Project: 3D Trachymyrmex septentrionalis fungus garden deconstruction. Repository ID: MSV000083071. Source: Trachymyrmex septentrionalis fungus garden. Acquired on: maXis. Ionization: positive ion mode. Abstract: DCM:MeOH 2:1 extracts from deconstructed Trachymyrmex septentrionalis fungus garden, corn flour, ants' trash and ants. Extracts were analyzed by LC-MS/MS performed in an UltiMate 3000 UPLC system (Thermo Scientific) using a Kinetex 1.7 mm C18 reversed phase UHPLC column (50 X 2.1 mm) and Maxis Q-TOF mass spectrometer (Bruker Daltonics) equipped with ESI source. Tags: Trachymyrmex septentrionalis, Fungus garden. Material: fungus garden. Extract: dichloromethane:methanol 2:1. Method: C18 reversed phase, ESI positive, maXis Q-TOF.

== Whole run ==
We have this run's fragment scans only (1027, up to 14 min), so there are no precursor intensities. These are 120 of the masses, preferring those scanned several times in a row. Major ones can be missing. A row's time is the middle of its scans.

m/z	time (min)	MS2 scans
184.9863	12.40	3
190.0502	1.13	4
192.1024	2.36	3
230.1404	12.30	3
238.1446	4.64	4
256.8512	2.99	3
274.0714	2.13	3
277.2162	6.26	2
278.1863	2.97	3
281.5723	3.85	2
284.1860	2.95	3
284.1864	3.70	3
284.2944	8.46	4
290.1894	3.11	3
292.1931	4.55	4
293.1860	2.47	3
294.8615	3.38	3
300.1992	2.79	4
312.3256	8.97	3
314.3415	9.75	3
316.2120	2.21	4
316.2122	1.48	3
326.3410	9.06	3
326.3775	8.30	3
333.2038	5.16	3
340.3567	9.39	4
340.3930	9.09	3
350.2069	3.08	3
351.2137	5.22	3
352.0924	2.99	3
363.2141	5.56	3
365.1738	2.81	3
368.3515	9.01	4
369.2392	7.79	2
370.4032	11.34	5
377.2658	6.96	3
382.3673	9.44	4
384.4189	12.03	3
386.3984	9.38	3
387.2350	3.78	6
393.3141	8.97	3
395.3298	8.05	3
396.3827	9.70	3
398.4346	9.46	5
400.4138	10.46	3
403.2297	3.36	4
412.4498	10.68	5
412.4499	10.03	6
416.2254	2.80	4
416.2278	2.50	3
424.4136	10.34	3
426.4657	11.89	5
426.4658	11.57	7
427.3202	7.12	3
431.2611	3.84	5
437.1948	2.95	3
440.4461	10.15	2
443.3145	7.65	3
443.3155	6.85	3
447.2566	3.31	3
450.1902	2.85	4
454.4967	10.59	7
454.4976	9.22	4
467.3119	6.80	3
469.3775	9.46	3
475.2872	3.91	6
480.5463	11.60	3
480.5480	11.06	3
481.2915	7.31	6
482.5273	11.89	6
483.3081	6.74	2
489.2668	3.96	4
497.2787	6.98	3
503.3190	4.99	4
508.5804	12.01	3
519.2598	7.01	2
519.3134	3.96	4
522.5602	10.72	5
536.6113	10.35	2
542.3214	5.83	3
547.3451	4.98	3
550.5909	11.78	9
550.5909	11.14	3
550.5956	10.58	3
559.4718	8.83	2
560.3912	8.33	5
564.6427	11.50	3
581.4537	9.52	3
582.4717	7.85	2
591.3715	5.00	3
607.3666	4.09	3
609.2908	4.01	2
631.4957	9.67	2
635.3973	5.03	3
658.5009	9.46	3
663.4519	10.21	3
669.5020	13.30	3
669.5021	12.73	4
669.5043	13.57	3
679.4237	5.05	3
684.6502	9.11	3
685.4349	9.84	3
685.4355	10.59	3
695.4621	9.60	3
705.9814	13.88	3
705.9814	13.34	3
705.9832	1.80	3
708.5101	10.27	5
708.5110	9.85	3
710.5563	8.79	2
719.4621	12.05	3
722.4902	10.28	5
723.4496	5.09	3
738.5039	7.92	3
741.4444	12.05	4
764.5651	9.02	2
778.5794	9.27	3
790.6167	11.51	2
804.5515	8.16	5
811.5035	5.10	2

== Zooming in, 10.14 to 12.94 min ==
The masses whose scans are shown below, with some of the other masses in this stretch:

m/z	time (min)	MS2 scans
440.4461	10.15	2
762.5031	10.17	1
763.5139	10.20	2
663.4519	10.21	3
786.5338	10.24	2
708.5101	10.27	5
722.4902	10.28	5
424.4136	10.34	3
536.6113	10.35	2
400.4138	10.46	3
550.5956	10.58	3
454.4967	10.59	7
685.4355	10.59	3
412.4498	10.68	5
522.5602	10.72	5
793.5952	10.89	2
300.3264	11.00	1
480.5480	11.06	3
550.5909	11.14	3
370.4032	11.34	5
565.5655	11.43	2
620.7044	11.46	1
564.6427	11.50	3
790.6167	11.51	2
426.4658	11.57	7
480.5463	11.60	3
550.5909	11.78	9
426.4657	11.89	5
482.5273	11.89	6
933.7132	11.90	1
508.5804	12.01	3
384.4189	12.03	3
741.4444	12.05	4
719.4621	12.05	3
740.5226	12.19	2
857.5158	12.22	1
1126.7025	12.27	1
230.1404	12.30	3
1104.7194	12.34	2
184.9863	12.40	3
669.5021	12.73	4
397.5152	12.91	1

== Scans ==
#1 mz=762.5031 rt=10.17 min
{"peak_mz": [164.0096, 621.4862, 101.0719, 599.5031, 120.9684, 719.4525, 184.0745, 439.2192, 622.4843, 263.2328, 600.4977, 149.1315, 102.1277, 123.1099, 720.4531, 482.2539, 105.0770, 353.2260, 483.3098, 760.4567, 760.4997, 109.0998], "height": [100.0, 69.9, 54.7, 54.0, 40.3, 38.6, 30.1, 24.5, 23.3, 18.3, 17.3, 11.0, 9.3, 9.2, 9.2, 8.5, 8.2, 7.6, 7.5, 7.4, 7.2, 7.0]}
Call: Tentative composition C41H74NNaO8P+. (p = 0.75).
Peak assignments: 102.1277 = C6H16N+; 120.9684 = C2H2O4P+; 164.0096 = C2H8NNaO4P+; 621.4862 = C39H66NaO4+ (loss of C2H8NO4P); 719.4525 = C38H67NNaO8P+•

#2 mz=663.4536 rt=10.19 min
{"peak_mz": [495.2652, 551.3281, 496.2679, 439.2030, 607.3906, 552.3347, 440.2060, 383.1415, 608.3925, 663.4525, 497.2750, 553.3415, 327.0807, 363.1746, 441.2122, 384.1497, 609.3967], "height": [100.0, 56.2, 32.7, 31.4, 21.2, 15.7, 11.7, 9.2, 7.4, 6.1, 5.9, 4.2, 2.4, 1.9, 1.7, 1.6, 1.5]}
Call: [M+H]+, C42H63O4P, CC(C)(C)c1ccc(OP(=O)(Oc2ccc(C(C)(C)C)cc2C(C)(C)C)Oc2ccc(C(C)(C)C)cc2C(C)(C)C)c(C(C)(C)C)c1, Tris(2,4-di-tert-butylphenyl)phosphate [level 2] No standard was run, so an isomer is possible.
Peak assignments: 383.1415 = C22H24O4P+; 439.2030 = C26H32O4P+; 495.2652 = C30H40O4P+ (loss of C12H24); 551.3281 = C34H48O4P+ (loss of C8H16); 552.3347 = C34H49O4P+•; 607.3906 = C38H56O4P+ (loss of C4H8); 663.4525 = precursor

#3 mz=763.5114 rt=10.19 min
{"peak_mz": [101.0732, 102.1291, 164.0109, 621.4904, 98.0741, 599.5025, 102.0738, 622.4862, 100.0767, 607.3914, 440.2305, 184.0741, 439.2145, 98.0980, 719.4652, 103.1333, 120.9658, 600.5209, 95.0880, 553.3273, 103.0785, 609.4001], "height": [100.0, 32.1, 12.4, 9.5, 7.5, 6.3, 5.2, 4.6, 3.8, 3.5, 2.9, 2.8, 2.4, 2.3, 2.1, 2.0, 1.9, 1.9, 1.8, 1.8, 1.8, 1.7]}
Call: Tentative composition C41H74NNaO8P+. The selected precursor is its M+1 isotope peak.

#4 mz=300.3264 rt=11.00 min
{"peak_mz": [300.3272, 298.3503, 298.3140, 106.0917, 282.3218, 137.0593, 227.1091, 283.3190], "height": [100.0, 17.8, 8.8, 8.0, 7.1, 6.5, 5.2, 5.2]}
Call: Tentative composition C19H42NO+.

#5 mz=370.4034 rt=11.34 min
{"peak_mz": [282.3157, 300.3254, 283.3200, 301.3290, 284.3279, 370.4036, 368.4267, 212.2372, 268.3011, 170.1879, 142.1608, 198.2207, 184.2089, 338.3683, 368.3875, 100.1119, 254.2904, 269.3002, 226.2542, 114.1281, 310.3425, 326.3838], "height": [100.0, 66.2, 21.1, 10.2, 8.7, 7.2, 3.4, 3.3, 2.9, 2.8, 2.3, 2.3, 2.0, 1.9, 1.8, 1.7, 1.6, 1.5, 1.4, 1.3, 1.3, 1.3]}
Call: Composition C24H52NO+; not identified further. (p = 0.99).
Peak assignments: 282.3157 = C19H40N+ (loss of C5H12O); 300.3254 = C19H42NO+ (loss of C5H10); 370.4036 = precursor

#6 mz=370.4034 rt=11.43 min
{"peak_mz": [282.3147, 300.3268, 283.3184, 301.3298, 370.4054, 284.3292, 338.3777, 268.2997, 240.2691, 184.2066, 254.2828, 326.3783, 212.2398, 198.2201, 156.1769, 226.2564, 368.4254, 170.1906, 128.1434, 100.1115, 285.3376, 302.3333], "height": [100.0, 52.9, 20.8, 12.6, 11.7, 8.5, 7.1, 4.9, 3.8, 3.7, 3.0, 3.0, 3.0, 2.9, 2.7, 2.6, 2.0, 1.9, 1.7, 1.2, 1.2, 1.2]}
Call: Composition C24H52NO+; not identified further. (p = 0.99).
Peak assignments: 268.2997 = C18H38N+ (loss of C6H14O); 282.3147 = C19H40N+ (loss of C5H12O); 300.3268 = C19H42NO+ (loss of C5H10); 338.3777 = C23H48N+ (loss of CH4O); 370.4054 = precursor

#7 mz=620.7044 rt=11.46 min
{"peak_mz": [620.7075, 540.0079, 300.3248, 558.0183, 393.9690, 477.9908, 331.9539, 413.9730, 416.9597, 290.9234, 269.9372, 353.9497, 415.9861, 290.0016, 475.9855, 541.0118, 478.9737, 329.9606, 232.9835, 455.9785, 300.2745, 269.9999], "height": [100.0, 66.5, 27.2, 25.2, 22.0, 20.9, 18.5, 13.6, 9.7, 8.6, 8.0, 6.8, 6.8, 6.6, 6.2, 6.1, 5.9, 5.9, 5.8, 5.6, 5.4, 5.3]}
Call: Reads as inorganic or metal-containing ion. This scan alone may not settle the call. (p = 0.78)

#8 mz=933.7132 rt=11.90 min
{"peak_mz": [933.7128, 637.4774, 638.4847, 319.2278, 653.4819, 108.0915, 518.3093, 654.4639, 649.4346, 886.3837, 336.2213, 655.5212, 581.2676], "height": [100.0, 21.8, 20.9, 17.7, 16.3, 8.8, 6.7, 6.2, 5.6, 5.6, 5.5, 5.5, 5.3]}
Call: Tentative composition C57H98NaO8+. This scan alone may not settle the call.

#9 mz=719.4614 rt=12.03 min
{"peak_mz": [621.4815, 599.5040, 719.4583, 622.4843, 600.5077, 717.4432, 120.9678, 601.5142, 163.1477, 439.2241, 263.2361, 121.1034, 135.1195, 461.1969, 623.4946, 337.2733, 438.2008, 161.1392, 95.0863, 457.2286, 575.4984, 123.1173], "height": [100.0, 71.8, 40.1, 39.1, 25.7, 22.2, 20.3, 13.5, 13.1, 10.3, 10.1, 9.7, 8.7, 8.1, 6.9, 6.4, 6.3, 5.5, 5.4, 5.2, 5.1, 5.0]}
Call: Composition C39H69NaO8P+; not identified further.

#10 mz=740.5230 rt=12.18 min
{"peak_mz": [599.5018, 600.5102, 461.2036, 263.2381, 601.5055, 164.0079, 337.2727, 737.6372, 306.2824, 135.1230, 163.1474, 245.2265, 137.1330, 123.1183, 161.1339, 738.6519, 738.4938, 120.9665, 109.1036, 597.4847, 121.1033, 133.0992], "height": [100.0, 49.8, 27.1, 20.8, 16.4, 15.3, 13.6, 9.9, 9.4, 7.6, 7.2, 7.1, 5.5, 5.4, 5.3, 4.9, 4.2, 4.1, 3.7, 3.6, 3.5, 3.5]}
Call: phosphatidylethanolamine; PE 36:4; C41H74NO8P; [M+H]+.
Peak assignments: 123.1183 = C9H15+; 137.1330 = C10H17+; 161.1339 = C12H17+; 245.2265 = C18H29+; 263.2381 = C18H31O+; 337.2727 = C21H37O3+; 599.5018 = C39H67O4+ (loss of C2H8NO4P); 600.5102 = C35H71NO4P+ (loss of C6H4O4)

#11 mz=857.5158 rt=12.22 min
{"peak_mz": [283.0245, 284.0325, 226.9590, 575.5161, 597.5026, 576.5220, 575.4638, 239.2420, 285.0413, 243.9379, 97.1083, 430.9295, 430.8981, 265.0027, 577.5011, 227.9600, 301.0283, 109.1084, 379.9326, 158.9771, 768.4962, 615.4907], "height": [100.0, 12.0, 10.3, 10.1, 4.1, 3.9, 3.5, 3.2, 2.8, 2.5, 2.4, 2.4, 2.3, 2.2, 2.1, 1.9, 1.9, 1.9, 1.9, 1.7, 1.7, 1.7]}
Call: Probably PI 34:2, C43H79O13P, as [M+Na]+. (p = 0.75).
Peak assignments: 226.9590 = C4H4O9P+; 284.0325 = C15H8O6+•

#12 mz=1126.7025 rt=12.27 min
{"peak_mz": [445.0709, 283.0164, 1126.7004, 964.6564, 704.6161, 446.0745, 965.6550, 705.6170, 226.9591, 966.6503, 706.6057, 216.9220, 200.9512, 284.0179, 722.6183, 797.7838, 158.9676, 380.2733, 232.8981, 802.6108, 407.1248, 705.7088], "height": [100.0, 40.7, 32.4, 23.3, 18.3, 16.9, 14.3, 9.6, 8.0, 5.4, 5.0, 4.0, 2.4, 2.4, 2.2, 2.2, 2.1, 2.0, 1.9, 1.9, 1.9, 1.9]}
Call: Tentative composition C54H106NNaO19P+. (p = 0.81).
Candidates for C54H106NO19P [M+Na]+, with the chance of each: MIPC-D (C24), CCCCCCCCCCCCCCCCCCCCCC(O)C(O)C(=O)NC(COP(=O)(O)OC1C(O)C(O)C(O)C(O)C1OC1OC(CO)C(O)C(O)C1O)C(O)C(O)CCCCCCCCCCCCCC, p=0.12; none of these, p=0.88
Peak assignments: 226.9591 = C4H4O9P+; 705.6170 = C41H86O6P+; 1126.7004 = precursor

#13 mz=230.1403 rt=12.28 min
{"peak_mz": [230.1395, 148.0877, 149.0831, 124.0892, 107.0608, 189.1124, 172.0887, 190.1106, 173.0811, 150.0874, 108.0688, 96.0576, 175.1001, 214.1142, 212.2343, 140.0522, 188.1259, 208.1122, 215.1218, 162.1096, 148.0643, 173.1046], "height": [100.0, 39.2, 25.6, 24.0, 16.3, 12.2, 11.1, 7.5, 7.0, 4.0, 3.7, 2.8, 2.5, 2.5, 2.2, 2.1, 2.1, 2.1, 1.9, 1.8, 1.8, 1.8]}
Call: Tentative composition C12H16N5+. The call may need more than this one scan. (p = 0.79).
Peak assignments: 107.0608 = C6H7N2+ (loss of C6H9N3); 148.0877 = C8H10N3+ (loss of C4H6N2); 149.0831 = C7H9N4+ (loss of C5H7N); 172.0887 = C10H10N3+ (loss of C2H6N2); 190.1106 = C9H12N5+ (loss of C3H4); 230.1395 = precursor

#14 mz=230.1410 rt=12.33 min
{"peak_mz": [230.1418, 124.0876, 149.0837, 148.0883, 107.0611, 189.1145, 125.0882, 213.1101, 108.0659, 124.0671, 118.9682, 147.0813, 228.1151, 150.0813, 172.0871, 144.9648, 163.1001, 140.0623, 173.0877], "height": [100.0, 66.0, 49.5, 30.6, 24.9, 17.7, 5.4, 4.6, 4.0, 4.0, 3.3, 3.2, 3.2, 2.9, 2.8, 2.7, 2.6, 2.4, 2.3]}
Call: Composition C12H16N5+; not identified further. (p = 1.00).
Peak assignments: 107.0611 = C6H7N2+ (loss of C6H9N3); 124.0876 = C6H10N3+ (loss of C6H6N2); 148.0883 = C8H10N3+ (loss of C4H6N2); 149.0837 = C7H9N4+ (loss of C5H7N); 172.0871 = C10H10N3+ (loss of C2H6N2); 189.1145 = C10H13N4+ (loss of C2H3N); 230.1418 = precursor

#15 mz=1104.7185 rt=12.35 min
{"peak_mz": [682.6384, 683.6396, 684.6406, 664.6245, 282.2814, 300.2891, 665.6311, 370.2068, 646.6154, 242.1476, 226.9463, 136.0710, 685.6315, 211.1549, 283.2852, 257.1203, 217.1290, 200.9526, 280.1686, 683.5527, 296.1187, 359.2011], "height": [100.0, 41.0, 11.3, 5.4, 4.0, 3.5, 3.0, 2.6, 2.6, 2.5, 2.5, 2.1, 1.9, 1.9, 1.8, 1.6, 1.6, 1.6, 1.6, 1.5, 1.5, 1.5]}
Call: Tentatively MIPC-D (C24), CCCCCCCCCCCCCCCCCCCCCC(O)C(O)C(=O)NC(COP(=O)(O)OC1C(O)C(O)C(O)C(O)C1OC1OC(CO)C(O)C(O)C1O)C(O)C(O)CCCCCCCCCCCCCC or a related isomer (C54H106NO19P, [M+H]+). (p = 0.52).
Candidates for C54H106NO19P [M+H]+, with the chance of each: MIPC-D (C24), CCCCCCCCCCCCCCCCCCCCCC(O)C(O)C(=O)NC(COP(=O)(O)OC1C(O)C(O)C(O)C(O)C1OC1OC(CO)C(O)C(O)C1O)C(O)C(O)CCCCCCCCCCCCCC, p=0.10; none of these, p=0.90
Peak assignments: 664.6245 = C42H82NO4+; 682.6384 = C42H84NO5+

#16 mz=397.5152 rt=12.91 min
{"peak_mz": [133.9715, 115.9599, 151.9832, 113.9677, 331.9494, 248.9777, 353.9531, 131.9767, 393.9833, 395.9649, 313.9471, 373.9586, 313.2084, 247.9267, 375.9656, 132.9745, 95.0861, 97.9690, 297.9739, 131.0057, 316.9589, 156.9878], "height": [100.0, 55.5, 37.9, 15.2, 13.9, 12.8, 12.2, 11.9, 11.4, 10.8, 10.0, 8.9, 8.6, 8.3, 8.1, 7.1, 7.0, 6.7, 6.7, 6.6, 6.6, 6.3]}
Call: Reads as inorganic or metal-containing ion. (p = 0.80)

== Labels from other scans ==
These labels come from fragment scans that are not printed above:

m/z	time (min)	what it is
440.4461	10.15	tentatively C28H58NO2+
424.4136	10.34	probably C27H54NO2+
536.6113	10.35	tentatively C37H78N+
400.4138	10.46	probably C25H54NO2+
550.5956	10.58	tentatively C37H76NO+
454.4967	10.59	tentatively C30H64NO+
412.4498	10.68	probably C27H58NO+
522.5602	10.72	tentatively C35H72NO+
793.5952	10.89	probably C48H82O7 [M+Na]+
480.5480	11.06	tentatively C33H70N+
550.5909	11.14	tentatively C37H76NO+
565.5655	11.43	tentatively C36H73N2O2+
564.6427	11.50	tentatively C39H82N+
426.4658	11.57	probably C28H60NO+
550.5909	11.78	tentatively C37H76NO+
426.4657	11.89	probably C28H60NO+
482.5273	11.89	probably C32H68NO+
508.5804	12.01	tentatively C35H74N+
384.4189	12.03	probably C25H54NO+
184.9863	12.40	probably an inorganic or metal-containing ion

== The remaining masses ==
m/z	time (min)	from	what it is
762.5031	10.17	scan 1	tentatively C41H74NNaO8P+
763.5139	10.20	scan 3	perhaps an isotope peak of C41H74NNaO8P+
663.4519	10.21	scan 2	putatively Tris(2,4-di-tert-butylphenyl)phosphate, C42H63O4P [M+H]+, usually a lab contaminant
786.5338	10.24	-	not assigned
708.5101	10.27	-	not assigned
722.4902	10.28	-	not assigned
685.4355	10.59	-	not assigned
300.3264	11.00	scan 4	tentatively C19H42NO+
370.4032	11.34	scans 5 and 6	C24H52NO+
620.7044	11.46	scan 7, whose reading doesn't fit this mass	not assigned
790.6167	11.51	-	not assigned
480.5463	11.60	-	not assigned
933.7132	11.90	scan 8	tentatively C57H98NaO8+
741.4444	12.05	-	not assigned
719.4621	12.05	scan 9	probably C39H69NaO8P+
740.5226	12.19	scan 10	PE 36:4, C41H74NO8P [M+H]+
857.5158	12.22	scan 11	likely PI 34:2, C43H79O13P [M+Na]+
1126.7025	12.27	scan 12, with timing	probably [M+Na]+ of the molecule that gives 1104.7194 (tentatively MIPC-D (C24) or an isomer)
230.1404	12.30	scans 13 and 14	tentatively C12H16N5+
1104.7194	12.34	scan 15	tentatively MIPC-D (C24) or an isomer, C54H106NO19P [M+H]+
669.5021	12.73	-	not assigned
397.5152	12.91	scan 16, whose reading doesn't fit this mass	not assigned

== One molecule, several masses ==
- At 12.34 min, 2 masses probably come from one molecule, tentatively MIPC-D (C24) or an isomer (C54H106NO19P): 1104.7194 [M+H]+ and 1126.7025 [M+Na]+.